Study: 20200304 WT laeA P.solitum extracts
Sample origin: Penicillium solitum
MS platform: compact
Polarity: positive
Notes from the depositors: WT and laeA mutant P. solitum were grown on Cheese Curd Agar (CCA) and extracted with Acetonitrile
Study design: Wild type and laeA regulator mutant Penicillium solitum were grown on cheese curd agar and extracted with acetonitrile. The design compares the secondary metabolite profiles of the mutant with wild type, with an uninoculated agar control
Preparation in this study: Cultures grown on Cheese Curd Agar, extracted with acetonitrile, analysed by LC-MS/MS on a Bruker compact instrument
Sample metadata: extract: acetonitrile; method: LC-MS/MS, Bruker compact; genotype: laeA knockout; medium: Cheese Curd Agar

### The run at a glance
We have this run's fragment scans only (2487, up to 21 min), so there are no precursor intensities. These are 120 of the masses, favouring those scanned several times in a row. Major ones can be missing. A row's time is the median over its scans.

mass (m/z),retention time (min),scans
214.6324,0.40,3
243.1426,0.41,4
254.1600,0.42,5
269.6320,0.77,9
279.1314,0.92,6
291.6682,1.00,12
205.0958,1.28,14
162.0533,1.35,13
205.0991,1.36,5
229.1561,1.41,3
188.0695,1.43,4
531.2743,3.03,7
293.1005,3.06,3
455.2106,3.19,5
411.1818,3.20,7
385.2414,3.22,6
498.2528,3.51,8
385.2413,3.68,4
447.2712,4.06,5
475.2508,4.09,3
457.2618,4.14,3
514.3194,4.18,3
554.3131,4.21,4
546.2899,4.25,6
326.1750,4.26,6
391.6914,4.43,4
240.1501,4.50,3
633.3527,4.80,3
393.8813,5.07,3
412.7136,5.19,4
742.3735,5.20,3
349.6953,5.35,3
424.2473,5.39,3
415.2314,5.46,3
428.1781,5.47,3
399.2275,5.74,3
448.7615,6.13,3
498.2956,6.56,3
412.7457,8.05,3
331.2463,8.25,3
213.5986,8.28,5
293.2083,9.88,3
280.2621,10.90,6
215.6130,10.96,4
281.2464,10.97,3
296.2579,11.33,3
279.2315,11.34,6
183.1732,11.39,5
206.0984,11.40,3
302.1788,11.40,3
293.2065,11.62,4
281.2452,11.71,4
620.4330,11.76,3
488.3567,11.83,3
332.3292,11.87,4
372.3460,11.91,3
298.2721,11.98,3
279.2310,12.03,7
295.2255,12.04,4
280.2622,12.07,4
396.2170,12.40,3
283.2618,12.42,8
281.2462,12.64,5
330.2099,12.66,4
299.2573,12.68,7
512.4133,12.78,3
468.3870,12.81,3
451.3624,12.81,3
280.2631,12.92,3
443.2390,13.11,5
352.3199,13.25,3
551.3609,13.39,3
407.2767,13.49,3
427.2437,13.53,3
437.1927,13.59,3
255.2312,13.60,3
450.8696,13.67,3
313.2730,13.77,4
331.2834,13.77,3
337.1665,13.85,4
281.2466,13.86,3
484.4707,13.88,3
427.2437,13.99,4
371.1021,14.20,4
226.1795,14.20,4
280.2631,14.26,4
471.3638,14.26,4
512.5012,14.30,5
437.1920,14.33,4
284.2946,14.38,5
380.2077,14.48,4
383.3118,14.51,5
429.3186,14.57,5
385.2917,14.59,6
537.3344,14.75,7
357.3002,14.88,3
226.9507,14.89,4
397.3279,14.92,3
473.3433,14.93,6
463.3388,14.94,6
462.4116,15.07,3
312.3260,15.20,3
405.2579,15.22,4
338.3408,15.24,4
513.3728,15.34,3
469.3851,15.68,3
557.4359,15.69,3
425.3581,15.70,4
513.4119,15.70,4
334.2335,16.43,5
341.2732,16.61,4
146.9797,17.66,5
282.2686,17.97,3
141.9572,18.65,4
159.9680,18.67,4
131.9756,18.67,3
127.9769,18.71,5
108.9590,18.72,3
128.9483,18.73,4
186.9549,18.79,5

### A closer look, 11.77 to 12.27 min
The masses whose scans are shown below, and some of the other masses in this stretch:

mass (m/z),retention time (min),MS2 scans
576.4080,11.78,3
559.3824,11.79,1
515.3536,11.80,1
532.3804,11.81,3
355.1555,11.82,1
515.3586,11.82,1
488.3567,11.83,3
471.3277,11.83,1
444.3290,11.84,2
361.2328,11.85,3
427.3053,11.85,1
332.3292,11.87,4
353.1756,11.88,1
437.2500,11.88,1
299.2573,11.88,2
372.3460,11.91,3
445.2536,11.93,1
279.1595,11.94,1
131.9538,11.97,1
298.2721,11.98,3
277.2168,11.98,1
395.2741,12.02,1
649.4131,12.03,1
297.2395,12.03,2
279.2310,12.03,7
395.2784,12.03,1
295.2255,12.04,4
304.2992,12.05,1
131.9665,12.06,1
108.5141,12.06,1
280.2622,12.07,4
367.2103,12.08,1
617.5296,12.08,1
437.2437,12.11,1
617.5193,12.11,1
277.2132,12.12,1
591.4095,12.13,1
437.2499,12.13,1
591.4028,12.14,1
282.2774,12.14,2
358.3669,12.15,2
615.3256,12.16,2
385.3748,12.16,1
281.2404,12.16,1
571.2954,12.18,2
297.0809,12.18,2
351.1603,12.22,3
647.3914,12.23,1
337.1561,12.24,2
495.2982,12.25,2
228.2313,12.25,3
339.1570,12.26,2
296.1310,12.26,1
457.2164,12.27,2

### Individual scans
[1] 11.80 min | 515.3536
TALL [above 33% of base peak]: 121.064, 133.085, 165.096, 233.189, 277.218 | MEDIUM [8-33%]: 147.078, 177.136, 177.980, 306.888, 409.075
Ion formula probably C28H51O8+. A better scan would help confirm this.

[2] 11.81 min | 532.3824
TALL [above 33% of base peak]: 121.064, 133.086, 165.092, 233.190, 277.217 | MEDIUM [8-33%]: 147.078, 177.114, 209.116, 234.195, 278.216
Composition C28H54NO8+; not identified further. (p = 1.00).
Peak formulas, by exact mass:
  121.064 C8H9O+
  165.092 C10H13O2+
  209.116 C12H17O3+
  233.190 C16H25O+
  277.217 C18H29O2+

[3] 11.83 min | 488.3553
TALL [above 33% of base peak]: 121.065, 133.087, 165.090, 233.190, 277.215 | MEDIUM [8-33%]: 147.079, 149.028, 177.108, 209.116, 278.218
Tentatively CC(C)(C)CC(C)(C)c1ccc(OCCOCCOCCOCCOCCOCCO)cc1 (C26H46O7, [M+NH4]+). (p = 0.64).
Chance of each structure for C26H46O7 [M+NH4]+:
  0.64 CC(C)(C)CC(C)(C)c1ccc(OCCOCCOCCOCCOCCOCCO)cc1
  0.36 something else
Peak formulas, by exact mass:
  121.065 C8H9O+
  147.079 C10H11O+
  165.090 C10H13O2+
  209.116 C12H17O3+
  233.190 C16H25O+

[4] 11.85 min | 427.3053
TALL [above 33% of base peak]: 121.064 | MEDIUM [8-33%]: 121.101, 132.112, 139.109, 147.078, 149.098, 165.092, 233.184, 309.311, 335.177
Ion formula probably C24H43O6+. Some main peaks are unassigned, so the spectrum may be mixed.

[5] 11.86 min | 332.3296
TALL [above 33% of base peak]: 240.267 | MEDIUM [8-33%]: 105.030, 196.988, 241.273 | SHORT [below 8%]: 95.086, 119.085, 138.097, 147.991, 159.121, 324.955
Tentatively Benzyl-dimethyl-tetradecylammonium, CCCCCCCCCCCCCC[N+](C)(C)Cc1ccccc1 or a related isomer (C23H42N, [M]+). (p = 0.57).
Peak formulas, by exact mass:
  95.086 C7H11+
  119.085 C9H11+
  240.267 C16H34N+ (loss of C7H8)

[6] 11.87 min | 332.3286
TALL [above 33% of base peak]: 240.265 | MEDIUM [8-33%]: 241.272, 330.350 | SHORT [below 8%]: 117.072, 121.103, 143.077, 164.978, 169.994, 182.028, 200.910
Ion formula probably C23H42N+. Some main peaks are unassigned, so the spectrum may be mixed.

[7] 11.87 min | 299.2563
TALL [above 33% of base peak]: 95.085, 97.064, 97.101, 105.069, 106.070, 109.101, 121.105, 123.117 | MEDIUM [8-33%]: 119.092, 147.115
Ion formula probably C18H35O3+. This ion alone may not settle the call. Some main peaks are unassigned, so the spectrum may be mixed.

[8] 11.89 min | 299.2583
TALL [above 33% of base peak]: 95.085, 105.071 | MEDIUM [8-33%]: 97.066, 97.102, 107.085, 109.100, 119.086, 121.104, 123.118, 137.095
Ion formula probably C18H35O3+. (p = 0.87).
Peak formulas, by exact mass:
  95.085 C7H11+
  97.066 C6H9O+
  97.102 C7H13+
  105.071 C8H9+
  107.085 C8H11+
  109.100 C8H13+
  119.086 C9H11+
  123.118 C9H15+
  137.095 C9H13O+

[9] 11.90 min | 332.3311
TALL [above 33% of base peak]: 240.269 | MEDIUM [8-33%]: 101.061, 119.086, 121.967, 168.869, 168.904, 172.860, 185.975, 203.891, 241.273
Tentatively Benzyl-dimethyl-tetradecylammonium, CCCCCCCCCCCCCC[N+](C)(C)Cc1ccccc1 or a related isomer (C23H42N, [M]+). (p = 0.57). Likely class: Benzene and substituted derivatives.
Peak formulas, by exact mass:
  119.086 C9H11+
  240.269 C16H34N+ (loss of C7H8)

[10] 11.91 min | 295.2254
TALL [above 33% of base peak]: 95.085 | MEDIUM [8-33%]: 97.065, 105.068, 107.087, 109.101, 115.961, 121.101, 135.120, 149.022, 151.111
Ion formula probably C18H31O3+. (p = 0.63).
Peak formulas, by exact mass:
  95.085 C7H11+
  97.065 C6H9O+
  105.068 C8H9+
  107.087 C8H11+
  109.101 C8H13+
  121.101 C9H13+
  151.111 C10H15O+

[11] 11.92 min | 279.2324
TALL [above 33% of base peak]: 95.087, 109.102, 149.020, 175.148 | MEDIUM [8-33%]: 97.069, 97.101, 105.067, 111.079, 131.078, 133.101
Ion formula probably C18H31O2+. Some main peaks are unassigned, so the spectrum may be mixed.

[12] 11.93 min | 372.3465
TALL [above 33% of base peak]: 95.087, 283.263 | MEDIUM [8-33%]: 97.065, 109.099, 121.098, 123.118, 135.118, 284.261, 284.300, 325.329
Ion formula probably C22H46NO3+. (p = 0.60).
Peak formulas, by exact mass:
  95.087 C7H11+
  97.065 C6H9O+
  109.099 C8H13+
  123.118 C9H15+
  135.118 C10H15+
  283.263 C18H35O2+ (loss of C4H11NO)
  284.261 C17H34NO2+ (loss of C5H12O)

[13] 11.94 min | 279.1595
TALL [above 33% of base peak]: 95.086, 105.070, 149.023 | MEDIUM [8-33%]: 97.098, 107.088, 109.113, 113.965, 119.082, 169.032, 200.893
Ion formula probably C16H23O4+. (p = 0.84).
Peak formulas, by exact mass:
  95.086 C7H11+
  105.070 C8H9+
  149.023 C8H5O3+

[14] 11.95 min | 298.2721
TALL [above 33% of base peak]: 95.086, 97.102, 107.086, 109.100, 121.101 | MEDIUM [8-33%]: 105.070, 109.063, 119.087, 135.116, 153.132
Ion formula probably C18H36NO2+. (p = 0.59).
Peak formulas, by exact mass:
  95.086 C7H11+
  97.102 C7H13+
  105.070 C8H9+
  107.086 C8H11+
  109.063 C7H9O+
  109.100 C8H13+
  119.087 C9H11+
  121.101 C9H13+
  135.116 C10H15+

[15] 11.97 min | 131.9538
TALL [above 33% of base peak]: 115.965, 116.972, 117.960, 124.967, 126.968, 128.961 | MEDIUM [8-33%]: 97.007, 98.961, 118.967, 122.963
Reads as inorganic or metal-containing ion. (p = 0.80)

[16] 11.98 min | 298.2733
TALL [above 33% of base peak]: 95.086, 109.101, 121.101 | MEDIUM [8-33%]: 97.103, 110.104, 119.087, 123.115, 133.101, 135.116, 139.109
Ion formula probably C18H36NO2+. (p = 0.88).
Peak formulas, by exact mass:
  95.086 C7H11+
  97.103 C7H13+
  109.101 C8H13+
  119.087 C9H11+
  121.101 C9H13+
  123.115 C9H15+
  133.101 C10H13+
  135.116 C10H15+

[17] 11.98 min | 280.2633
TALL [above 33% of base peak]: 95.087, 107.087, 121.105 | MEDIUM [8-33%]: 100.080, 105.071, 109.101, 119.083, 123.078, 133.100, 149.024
Ion formula probably C18H34NO+. (p = 0.87).
Peak formulas, by exact mass:
  95.087 C7H11+
  105.071 C8H9+
  107.087 C8H11+
  109.101 C8H13+
  133.100 C10H13+

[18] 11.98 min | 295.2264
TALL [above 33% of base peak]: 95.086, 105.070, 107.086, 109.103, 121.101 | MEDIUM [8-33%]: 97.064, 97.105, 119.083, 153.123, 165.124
Ion formula probably C18H31O3+. (p = 0.84).
Peak formulas, by exact mass:
  95.086 C7H11+
  97.064 C6H9O+
  105.070 C8H9+
  107.086 C8H11+
  109.103 C8H13+
  121.101 C9H13+

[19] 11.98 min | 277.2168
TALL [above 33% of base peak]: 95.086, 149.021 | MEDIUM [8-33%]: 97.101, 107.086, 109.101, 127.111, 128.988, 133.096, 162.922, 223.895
Ion formula probably C18H29O2+. Some main peaks are unassigned, so the spectrum may be mixed.

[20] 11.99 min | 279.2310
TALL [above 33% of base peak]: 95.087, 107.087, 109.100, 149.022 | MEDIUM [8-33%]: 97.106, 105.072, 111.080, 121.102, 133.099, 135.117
Ion formula probably C18H31O2+. (p = 0.86).
Peak formulas, by exact mass:
  95.087 C7H11+
  107.087 C8H11+
  109.100 C8H13+
  111.080 C7H11O+
  121.102 C9H13+
  135.117 C10H15+

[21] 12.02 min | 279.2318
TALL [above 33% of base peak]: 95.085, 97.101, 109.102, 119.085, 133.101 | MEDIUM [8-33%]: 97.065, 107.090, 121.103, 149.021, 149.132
Composition C18H31O2+; not identified further. (p = 0.95).
Peak formulas, by exact mass:
  95.085 C7H11+
  97.065 C6H9O+
  97.101 C7H13+
  109.102 C8H13+
  119.085 C9H11+
  121.103 C9H13+
  133.101 C10H13+
  149.132 C11H17+

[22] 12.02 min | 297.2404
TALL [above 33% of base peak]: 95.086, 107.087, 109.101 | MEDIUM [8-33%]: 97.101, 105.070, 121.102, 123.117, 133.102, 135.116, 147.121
Ion formula probably C18H33O3+. (p = 0.87).
Peak formulas, by exact mass:
  95.086 C7H11+
  97.101 C7H13+
  105.070 C8H9+
  107.087 C8H11+
  109.101 C8H13+
  121.102 C9H13+
  123.117 C9H15+
  133.102 C10H13+
  135.116 C10H15+

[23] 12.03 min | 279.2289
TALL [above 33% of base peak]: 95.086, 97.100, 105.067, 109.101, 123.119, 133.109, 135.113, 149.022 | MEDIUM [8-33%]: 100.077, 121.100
Composition C18H31O2+; not identified further. A better scan would help confirm this. Some main peaks are unassigned, so the spectrum may be mixed.

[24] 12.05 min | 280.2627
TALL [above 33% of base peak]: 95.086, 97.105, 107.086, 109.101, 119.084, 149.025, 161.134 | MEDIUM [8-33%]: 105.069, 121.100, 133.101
Ion formula probably C18H34NO+. Some main peaks are unassigned, so the spectrum may be mixed.

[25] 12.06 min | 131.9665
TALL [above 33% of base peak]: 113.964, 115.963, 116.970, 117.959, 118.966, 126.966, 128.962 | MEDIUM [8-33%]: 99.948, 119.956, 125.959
Reads as inorganic or metal-containing ion. (p = 0.80)

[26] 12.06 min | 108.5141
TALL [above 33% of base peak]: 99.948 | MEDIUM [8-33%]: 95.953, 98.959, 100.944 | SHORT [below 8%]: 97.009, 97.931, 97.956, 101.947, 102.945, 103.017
Reads as inorganic or metal-containing ion. (p = 0.80)

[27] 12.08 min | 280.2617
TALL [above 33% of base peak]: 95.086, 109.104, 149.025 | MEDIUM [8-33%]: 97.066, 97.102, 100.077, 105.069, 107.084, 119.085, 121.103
Ion formula probably C18H34NO+. A better scan would help confirm this. (p = 0.68).
Peak formulas, by exact mass:
  95.086 C7H11+
  97.066 C6H9O+
  97.102 C7H13+
  100.077 C5H10NO+
  105.069 C8H9+
  107.084 C8H11+
  119.085 C9H11+

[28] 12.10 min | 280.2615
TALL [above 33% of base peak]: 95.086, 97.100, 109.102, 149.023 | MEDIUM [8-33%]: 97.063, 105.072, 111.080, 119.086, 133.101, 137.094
Ion formula probably C18H34NO+. A better scan would help confirm this. (p = 0.72).
Peak formulas, by exact mass:
  95.086 C7H11+
  97.100 C7H13+
  105.072 C8H9+
  109.102 C8H13+
  111.080 C7H11O+
  119.086 C9H11+
  133.101 C10H13+

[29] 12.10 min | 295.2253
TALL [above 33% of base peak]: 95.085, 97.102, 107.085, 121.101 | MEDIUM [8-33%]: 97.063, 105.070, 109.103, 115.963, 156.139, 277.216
Ion formula probably C18H31O3+. (p = 0.87).
Peak formulas, by exact mass:
  95.085 C7H11+
  97.063 C6H9O+
  97.102 C7H13+
  105.070 C8H9+
  107.085 C8H11+
  121.101 C9H13+
  277.216 C18H29O2+ (loss of H2O)

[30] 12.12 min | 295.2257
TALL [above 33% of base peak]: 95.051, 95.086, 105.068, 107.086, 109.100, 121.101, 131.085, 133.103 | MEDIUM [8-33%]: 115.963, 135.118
Composition C18H31O3+; not identified further. (p = 0.96).
Peak formulas, by exact mass:
  95.051 C6H7O+
  95.086 C7H11+
  105.068 C8H9+
  107.086 C8H11+
  109.100 C8H13+
  121.101 C9H13+
  131.085 C10H11+
  133.103 C10H13+
  135.118 C10H15+

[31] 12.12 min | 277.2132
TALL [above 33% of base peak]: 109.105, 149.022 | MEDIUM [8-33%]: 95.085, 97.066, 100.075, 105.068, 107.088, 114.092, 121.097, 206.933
Ion formula probably C18H29O2+. This ion alone may not settle the call. Some main peaks are unassigned, so the spectrum may be mixed.

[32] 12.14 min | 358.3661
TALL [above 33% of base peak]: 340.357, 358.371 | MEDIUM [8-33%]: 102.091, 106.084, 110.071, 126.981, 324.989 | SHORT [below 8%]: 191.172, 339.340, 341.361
Ion formula probably C22H48NO2+.

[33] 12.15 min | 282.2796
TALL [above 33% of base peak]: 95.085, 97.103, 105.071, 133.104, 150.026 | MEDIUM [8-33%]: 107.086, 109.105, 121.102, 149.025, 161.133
Ion formula probably C18H36NO+. A better scan would help confirm this.

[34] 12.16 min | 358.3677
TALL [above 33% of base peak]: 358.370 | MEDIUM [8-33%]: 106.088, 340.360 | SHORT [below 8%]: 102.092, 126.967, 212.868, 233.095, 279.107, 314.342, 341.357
Ion formula probably C22H48NO2+.

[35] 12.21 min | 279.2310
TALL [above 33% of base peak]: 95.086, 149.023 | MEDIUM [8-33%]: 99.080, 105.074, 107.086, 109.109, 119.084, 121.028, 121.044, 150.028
Ion formula probably C18H31O2+. A better scan would help confirm this. Some main peaks are unassigned, so the spectrum may be mixed.

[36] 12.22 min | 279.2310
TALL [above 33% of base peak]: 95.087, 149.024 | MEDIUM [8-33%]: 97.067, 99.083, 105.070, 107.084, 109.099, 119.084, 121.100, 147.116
Ion formula probably C18H31O2+. (p = 0.73).
Peak formulas, by exact mass:
  95.087 C7H11+
  105.070 C8H9+
  107.084 C8H11+
  119.084 C9H11+
  121.100 C9H13+
  147.116 C11H15+

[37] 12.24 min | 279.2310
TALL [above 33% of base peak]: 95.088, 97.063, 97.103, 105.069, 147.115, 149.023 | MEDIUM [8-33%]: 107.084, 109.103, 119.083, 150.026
Ion formula probably C18H31O2+. Some main peaks are unassigned, so the spectrum may be mixed.

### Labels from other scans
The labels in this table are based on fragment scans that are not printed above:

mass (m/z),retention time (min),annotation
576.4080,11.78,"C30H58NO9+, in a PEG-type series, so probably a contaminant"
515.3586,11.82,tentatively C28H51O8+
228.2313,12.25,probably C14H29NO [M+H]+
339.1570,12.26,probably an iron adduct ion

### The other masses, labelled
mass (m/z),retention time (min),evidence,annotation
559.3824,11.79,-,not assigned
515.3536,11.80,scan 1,tentatively C28H51O8+
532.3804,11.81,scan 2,"C28H54NO8+, in a PEG-type series, so probably a contaminant"
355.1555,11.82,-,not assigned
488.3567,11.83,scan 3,"tentatively CC(C)(C)CC(C)(C)c1ccc(OCCOCCOCCOCCOCCOCCO)cc1, C26H46O7 [M+NH4]+, usually a lab contaminant"
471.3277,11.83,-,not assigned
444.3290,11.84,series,"likely a PEG-type polymer or detergent, in a series 44.026 Da apart in neutral mass"
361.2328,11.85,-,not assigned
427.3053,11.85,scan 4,tentatively C24H43O6+ (the spectrum may be mixed)
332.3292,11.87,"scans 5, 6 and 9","tentatively Benzyl-dimethyl-tetradecylammonium or an isomer, C23H42N [M]+, usually a lab contaminant"
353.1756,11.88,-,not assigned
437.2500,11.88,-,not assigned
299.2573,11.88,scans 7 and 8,tentatively C18H35O3+ (the spectrum may be mixed)
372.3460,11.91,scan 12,tentatively C22H46NO3+
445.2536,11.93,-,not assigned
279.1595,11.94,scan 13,tentatively C16H23O4+
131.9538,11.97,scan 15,probably an inorganic or metal-containing ion
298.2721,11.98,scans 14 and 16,tentatively C18H36NO2+
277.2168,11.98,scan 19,tentatively C18H29O2+ (the spectrum may be mixed)
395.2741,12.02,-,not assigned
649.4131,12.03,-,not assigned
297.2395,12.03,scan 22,tentatively C18H33O3+
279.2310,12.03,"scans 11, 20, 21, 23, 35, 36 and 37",tentatively C18H31O2+ (the spectrum may be mixed)
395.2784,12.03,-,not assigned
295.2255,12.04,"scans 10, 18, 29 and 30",tentatively C18H31O3+
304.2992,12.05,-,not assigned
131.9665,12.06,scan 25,probably an inorganic or metal-containing ion
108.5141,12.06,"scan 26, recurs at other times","probably an inorganic or metal-containing ion (perhaps background, or a peak's tail)"
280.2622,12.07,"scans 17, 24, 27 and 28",tentatively C18H34NO+
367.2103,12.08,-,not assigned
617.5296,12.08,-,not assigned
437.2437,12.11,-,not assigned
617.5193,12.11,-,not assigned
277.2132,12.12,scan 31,tentatively C18H29O2+ (the spectrum may be mixed)
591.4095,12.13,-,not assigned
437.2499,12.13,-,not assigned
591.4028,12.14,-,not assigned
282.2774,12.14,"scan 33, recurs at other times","tentatively C18H36NO+ (perhaps background, or a peak's tail)"
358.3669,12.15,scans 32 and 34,tentatively C22H48NO2+
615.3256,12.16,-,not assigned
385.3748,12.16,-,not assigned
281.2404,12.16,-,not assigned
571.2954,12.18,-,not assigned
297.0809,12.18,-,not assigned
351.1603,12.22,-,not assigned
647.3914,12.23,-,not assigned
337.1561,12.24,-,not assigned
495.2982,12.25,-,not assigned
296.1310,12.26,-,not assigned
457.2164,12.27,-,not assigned